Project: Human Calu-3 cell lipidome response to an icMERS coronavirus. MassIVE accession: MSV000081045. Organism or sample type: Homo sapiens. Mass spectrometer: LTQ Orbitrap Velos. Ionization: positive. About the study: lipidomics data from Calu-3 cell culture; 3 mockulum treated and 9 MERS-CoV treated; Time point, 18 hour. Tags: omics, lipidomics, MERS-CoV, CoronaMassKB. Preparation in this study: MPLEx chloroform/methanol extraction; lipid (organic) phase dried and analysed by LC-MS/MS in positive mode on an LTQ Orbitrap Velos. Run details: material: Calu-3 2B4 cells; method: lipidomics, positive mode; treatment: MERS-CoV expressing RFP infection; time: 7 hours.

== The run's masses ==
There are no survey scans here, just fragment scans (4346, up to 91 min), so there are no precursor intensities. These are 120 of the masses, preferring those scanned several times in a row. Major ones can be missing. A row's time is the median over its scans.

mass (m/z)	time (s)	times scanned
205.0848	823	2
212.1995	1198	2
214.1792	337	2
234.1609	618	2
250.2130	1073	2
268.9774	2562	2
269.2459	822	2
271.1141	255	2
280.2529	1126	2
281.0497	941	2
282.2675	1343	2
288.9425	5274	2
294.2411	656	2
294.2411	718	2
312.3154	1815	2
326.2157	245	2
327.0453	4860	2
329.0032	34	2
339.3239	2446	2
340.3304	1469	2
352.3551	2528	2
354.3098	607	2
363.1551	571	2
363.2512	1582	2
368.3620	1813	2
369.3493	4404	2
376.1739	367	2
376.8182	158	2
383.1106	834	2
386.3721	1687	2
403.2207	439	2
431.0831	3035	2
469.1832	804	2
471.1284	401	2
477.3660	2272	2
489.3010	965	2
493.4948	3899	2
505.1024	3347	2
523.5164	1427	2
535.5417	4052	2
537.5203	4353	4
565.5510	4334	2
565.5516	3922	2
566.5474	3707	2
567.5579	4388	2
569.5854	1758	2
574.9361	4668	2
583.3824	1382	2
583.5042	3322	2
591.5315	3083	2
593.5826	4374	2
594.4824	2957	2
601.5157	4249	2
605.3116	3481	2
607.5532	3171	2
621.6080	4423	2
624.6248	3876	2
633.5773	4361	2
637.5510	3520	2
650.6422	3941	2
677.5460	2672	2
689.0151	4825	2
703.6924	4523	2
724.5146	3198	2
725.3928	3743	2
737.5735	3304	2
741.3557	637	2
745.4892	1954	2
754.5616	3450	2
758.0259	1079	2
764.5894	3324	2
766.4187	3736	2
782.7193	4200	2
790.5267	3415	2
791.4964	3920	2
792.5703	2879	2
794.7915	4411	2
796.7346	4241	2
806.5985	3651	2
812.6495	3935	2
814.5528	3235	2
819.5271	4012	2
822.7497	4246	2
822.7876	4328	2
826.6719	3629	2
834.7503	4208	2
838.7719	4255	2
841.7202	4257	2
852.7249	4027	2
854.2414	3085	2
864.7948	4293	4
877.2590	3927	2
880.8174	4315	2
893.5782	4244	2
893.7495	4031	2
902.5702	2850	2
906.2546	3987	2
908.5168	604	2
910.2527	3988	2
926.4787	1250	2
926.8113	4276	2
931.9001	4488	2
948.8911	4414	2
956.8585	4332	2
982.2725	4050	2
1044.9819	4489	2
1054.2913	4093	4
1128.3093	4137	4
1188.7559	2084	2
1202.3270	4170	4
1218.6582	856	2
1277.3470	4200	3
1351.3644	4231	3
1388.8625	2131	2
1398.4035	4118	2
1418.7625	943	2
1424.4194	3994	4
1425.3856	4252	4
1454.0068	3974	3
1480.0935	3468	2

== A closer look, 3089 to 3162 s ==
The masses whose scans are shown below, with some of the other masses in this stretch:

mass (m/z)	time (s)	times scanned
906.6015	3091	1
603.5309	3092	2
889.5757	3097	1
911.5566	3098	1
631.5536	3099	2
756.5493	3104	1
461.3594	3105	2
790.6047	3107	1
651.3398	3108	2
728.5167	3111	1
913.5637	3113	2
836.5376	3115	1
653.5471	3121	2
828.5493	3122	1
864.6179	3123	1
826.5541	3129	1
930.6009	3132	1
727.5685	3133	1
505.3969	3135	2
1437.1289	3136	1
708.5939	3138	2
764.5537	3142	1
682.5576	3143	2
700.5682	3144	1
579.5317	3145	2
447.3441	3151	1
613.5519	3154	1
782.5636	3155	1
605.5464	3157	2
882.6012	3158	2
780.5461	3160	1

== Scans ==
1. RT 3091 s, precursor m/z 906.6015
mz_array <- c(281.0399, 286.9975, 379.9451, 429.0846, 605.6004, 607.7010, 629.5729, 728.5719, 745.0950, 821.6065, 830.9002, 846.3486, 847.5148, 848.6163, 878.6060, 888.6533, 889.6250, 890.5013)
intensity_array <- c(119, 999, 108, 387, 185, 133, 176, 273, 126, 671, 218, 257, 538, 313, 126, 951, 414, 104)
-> Tentative composition C47H89NO13P+.

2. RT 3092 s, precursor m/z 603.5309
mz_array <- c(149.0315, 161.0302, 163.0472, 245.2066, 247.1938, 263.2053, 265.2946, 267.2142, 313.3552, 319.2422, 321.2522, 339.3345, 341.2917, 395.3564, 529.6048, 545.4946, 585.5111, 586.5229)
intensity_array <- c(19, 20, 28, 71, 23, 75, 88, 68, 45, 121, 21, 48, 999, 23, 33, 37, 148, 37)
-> Tentative composition C39H71O4+. A better scan would help confirm this. Much of the strong signal is not assigned to this ion.

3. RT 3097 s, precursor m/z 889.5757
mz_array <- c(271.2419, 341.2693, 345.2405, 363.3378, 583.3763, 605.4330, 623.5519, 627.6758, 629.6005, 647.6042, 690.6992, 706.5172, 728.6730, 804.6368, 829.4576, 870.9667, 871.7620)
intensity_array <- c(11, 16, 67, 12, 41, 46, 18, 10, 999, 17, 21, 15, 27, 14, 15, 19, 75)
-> C47H86O13P+; most likely C47H85O13P as [M+H]+. No structure assigned. A better scan would help confirm this. (p = 0.85).
Peaks:
- 345.2405 C22H33O3+
- 583.3763 C32H56O7P+
- 605.4330 C36H62O5P+

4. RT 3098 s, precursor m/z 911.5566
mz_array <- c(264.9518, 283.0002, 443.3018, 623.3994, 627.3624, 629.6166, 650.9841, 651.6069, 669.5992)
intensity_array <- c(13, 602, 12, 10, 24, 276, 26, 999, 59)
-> Appears at about the same time as scan 3, and the two masses fit one molecule, C47H85O13P, as [M+H]+ there and [M+Na]+ here. So this ion is probably C47H85NaO13P+.
Peaks:
- 651.6069 C45H79O2+
- 669.5992 C41H81O6+

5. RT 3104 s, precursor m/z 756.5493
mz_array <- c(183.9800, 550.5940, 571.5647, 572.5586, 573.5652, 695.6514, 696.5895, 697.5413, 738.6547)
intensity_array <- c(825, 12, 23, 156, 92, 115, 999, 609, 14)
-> Tentative composition C42H79NO8P+. (p = 0.76).
Peaks:
- 572.5586 C35H74NO4+
- 697.5413 C40H76NO6P+•

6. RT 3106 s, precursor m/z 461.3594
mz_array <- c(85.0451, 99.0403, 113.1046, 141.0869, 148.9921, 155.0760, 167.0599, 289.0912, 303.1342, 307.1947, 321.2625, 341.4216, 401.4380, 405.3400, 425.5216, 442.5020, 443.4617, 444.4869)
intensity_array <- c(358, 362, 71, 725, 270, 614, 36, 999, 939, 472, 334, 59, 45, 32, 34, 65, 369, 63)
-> The ion is C29H49O4+. A better scan would help confirm this. Much of the strong signal is not assigned to this ion.

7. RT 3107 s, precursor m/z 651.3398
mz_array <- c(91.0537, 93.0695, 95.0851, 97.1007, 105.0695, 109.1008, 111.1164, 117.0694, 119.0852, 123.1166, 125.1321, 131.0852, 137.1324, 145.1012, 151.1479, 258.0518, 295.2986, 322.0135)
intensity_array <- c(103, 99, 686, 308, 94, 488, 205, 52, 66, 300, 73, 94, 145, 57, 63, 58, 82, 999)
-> By mass alone: 151.1479 C11H19+, 145.1012 C11H13+, 137.1324 C10H17+, 131.0852 C10H11+, 125.1321 C9H17+, 123.1166 C9H15+, 119.0852 C9H11+, 117.0694 C9H9+, 111.1164 C8H15+, 109.1008 C8H13+, 105.0695 C8H9+, 97.1007 C7H13+, 95.0851 C7H11+, 93.0695 C7H9+, 91.0537 C7H7+. Tentative formulas, best first: C40H47N2O6+ 0.17. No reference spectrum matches.

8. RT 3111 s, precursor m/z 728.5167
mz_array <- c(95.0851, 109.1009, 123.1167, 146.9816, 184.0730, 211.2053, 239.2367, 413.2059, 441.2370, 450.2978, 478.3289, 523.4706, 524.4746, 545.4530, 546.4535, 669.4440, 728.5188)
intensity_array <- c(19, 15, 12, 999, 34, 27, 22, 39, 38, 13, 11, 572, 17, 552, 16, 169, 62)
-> C38H76NNaO8P+; most likely C38H76NO8P as [M+Na]+. No structure assigned. (p = 0.90).
Peaks:
- 146.9816 C2H5NaO4P+
- 545.4530 C33H62NaO4+
- 669.4440 C35H67NaO8P+ loss of C3H9N
- 728.5188 precursor

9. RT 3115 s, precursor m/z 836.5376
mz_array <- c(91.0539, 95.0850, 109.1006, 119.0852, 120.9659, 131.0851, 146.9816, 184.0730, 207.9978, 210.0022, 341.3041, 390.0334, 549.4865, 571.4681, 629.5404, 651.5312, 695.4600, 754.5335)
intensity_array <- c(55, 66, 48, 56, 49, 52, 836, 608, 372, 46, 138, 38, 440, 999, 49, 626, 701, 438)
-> Tentative composition C46H79NO10P+.

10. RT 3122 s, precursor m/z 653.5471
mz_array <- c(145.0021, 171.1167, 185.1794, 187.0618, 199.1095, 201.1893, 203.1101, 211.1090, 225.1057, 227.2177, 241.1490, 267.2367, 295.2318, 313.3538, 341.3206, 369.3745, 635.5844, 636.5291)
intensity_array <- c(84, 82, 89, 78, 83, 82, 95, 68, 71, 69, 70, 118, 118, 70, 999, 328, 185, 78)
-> The ion is C43H73O4+. (p = 0.96). Likely class: Glycerolipids. A better scan would help confirm this.
Peaks:
- 171.1167 C13H15+
- 341.3206 C25H41+

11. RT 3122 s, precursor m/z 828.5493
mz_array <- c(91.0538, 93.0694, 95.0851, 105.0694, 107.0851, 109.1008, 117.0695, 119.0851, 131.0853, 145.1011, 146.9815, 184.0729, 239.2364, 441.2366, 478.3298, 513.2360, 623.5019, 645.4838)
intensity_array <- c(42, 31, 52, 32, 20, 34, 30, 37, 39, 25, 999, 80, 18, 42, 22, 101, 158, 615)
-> Lipid PC 38:6 (C46H80NO8P, [M+Na]+); chains and positions are not fixed. (p = 0.92).
Peaks:
- 91.0538 C7H7+
- 95.0851 C7H11+
- 146.9815 C2H5NaO4P+
- 441.2366 C21H39NaO6P+
- 513.2360 C27H39NaO6P+

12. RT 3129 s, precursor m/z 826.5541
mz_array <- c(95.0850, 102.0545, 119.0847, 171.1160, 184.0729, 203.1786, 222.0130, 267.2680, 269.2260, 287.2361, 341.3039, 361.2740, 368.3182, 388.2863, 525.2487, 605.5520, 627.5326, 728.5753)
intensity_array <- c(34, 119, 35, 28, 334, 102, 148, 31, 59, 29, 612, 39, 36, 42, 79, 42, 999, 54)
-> C45H81NO10P+; most likely C45H80NO10P as [M+H]+. No structure assigned. (p = 0.94).
Peaks:
- 102.0545 C4H8NO2+
- 184.0729 C5H15NO4P+
- 203.1786 C15H23+
- 269.2260 C20H29+
- 341.3039 C21H41O3+
- 627.5326 C41H71O4+
Chance of each structure for C45H80NO10P [M+H]+:
- CCCCCC=CCC=CCC=CCC=CCCCC(=O)OC(COC(=O)CCCCCCCCCCCCCCCCC)COP(=O)(O)OCCNCC(=O)O (0.24)
- other (0.76)

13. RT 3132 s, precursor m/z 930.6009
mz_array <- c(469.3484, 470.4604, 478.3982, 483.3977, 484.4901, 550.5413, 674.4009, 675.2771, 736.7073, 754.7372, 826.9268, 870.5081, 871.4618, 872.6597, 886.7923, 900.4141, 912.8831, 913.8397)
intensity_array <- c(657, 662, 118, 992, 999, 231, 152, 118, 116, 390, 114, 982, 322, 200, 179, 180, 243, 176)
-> Tentative composition C49H89NO13P+.

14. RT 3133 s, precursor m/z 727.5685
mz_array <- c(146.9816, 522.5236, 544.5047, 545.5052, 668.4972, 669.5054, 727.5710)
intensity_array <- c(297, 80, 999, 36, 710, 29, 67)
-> C39H81N2NaO6P+; most likely C39H81N2O6P as [M+Na]+. No structure assigned. (p = 0.94).
Peaks:
- 146.9816 C2H5NaO4P+
- 522.5236 C34H68NO2+
- 544.5047 C34H67NNaO2+
- 668.4972 C36H72NNaO6P+ loss of C3H9N
- 727.5710 precursor

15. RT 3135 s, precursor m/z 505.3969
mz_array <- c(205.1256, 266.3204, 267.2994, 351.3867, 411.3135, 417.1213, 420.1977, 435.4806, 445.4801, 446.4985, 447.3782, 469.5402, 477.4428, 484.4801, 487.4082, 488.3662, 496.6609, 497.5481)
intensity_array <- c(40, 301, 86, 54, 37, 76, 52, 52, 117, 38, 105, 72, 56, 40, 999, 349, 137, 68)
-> Tentative composition C30H53N2O4+. A better scan would help confirm this.

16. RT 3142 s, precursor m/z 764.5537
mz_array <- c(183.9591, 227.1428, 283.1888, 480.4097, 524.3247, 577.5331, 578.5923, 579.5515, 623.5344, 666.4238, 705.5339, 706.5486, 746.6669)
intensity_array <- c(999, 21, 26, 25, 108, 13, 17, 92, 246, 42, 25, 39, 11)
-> Tentative composition C44H79NO7P+. A better scan would help confirm this. Much of the strong signal is not assigned to this ion.

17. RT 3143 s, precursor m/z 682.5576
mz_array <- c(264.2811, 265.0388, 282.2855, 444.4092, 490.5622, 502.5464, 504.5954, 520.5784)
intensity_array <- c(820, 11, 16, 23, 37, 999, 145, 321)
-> Likely the lipid HexCer 34:1;O2 (C40H77NO8, [M+H-H2O]+). A better scan would help confirm this. (p = 0.77)

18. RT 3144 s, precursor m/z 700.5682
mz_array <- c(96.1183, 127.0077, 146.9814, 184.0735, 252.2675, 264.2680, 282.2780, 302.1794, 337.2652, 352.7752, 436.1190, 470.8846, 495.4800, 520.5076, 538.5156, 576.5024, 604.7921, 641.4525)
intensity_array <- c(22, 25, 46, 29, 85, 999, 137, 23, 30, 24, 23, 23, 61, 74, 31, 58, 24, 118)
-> hexosylceramide; HexCer 18:1;O2/16:0; C40H77NO8; [M+H]+. Double-bond positions are not determined.
Peaks:
- 252.2675 C17H34N+
- 264.2680 C18H34N+
- 282.2780 C18H36NO+
- 520.5076 C34H66NO2+

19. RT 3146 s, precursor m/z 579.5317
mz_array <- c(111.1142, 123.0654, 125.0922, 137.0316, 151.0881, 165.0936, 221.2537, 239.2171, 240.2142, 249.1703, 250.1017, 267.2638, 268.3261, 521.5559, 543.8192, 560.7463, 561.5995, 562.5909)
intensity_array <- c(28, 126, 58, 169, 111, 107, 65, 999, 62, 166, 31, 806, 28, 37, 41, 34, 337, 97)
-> The ion is C37H71O4+. A better scan would help confirm this.

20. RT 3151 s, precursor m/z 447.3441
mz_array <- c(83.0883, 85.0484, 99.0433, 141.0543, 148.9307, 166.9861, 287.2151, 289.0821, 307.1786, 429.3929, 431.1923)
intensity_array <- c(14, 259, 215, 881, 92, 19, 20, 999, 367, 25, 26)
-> Tentative composition C28H47O4+. A better scan would help confirm this. Much of the strong signal is not assigned to this ion.

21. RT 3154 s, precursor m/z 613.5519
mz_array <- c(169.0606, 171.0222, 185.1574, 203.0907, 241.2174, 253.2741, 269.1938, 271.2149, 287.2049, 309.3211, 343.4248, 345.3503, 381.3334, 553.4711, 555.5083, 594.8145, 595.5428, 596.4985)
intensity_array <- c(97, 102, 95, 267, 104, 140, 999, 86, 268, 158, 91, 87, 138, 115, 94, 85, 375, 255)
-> Tentative composition C41H73O3+. A better scan would help confirm this. Much of the strong signal is not assigned to this ion.

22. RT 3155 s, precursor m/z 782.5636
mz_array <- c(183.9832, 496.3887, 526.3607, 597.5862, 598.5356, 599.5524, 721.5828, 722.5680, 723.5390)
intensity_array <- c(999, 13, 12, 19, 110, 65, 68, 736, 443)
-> Tentative composition C44H81NO8P+. A better scan would help confirm this.

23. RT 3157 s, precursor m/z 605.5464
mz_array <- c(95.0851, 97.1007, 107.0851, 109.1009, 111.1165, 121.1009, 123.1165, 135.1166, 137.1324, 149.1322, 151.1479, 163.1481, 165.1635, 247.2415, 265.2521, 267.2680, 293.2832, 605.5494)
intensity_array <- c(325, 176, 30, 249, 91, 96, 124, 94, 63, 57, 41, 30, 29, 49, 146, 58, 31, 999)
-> C39H73O4+; most likely C39H74O5 as [M+H-H2O]+. No structure assigned. (p = 0.95).
Peaks:
- 95.0851 C7H11+
- 97.1007 C7H13+
- 107.0851 C8H11+
- 109.1009 C8H13+
- 111.1165 C8H15+
- 121.1009 C9H13+
- 123.1165 C9H15+
- 135.1166 C10H15+
- 137.1324 C10H17+
- 149.1322 C11H17+
- 151.1479 C11H19+
- 163.1481 C12H19+
- 165.1635 C12H21+
- 247.2415 C18H31+
- 265.2521 C18H33O+
- 267.2680 C18H35O+
- 293.2832 C20H37O+
- 605.5494 precursor

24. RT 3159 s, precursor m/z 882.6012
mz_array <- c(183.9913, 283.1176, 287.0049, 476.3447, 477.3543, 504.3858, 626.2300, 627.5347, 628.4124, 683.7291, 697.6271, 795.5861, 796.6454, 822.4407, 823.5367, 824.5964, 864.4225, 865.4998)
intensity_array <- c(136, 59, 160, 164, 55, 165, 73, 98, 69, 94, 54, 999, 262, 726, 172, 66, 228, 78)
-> Tentative composition C45H89NO13P+. This ion alone may not settle the call.

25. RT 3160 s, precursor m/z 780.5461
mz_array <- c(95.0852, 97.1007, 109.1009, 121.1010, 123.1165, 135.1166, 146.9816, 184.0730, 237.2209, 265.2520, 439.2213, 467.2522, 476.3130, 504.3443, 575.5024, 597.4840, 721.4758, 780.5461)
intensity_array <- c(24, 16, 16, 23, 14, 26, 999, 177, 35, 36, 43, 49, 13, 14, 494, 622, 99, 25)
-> C42H80NNaO8P+; most likely C42H80NO8P as [M+Na]+. No structure assigned. (p = 0.82).
Peaks:
- 146.9816 C2H5NaO4P+
- 439.2213 C21H37NaO6P+
- 467.2522 C23H41NaO6P+
- 575.5024 C37H67O4+
- 721.4758 C39H71NaO8P+ loss of C3H9N
- 780.5461 precursor

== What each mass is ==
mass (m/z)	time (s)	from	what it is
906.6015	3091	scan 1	tentatively C47H89NO13P+
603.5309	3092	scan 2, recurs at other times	tentatively C39H71O4+ (the spectrum may be mixed) (perhaps background, or a peak's tail)
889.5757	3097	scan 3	probably C47H85O13P [M+H]+
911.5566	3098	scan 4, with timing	probably [M+Na]+ of the molecule that gives 889.5757 (C47H85O13P)
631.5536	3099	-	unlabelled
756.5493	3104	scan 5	tentatively C42H79NO8P+
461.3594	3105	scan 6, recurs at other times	probably C29H49O4+ (the spectrum may be mixed) (perhaps background, or a peak's tail)
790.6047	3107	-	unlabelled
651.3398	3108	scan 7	unlabelled
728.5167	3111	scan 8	probably C38H76NO8P [M+Na]+
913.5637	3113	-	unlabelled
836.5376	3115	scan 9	tentatively C46H79NO10P+
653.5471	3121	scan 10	probably C43H73O4+
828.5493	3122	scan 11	PC 38:6, C46H80NO8P [M+Na]+
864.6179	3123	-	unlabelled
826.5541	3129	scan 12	probably C45H80NO10P [M+H]+
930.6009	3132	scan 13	tentatively C49H89NO13P+
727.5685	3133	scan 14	probably C39H81N2O6P [M+Na]+
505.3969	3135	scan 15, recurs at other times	tentatively C30H53N2O4+ (perhaps background, or a peak's tail)
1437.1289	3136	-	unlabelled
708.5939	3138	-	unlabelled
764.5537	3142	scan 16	tentatively C44H79NO7P+ (the spectrum may be mixed)
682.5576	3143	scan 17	likely HexCer 34:1;O2, C40H77NO8 [M+H-H2O]+
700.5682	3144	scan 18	HexCer 18:1;O2/16:0, C40H77NO8 [M+H]+
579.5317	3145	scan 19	probably C37H71O4+
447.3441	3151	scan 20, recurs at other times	tentatively C28H47O4+ (the spectrum may be mixed) (perhaps background, or a peak's tail)
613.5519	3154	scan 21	tentatively C41H73O3+ (the spectrum may be mixed)
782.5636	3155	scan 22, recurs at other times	tentatively C44H81NO8P+ (perhaps background, or a peak's tail)
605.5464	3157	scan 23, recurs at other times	probably C39H74O5 [M+H-H2O]+ (perhaps background, or a peak's tail)
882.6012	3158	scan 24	tentatively C45H89NO13P+
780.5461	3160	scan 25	probably C42H80NO8P [M+Na]+

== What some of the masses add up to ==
- At 3097 s, 2 masses probably come from one molecule, C47H85O13P: 889.5757 [M+H]+ and 911.5566 [M+Na]+.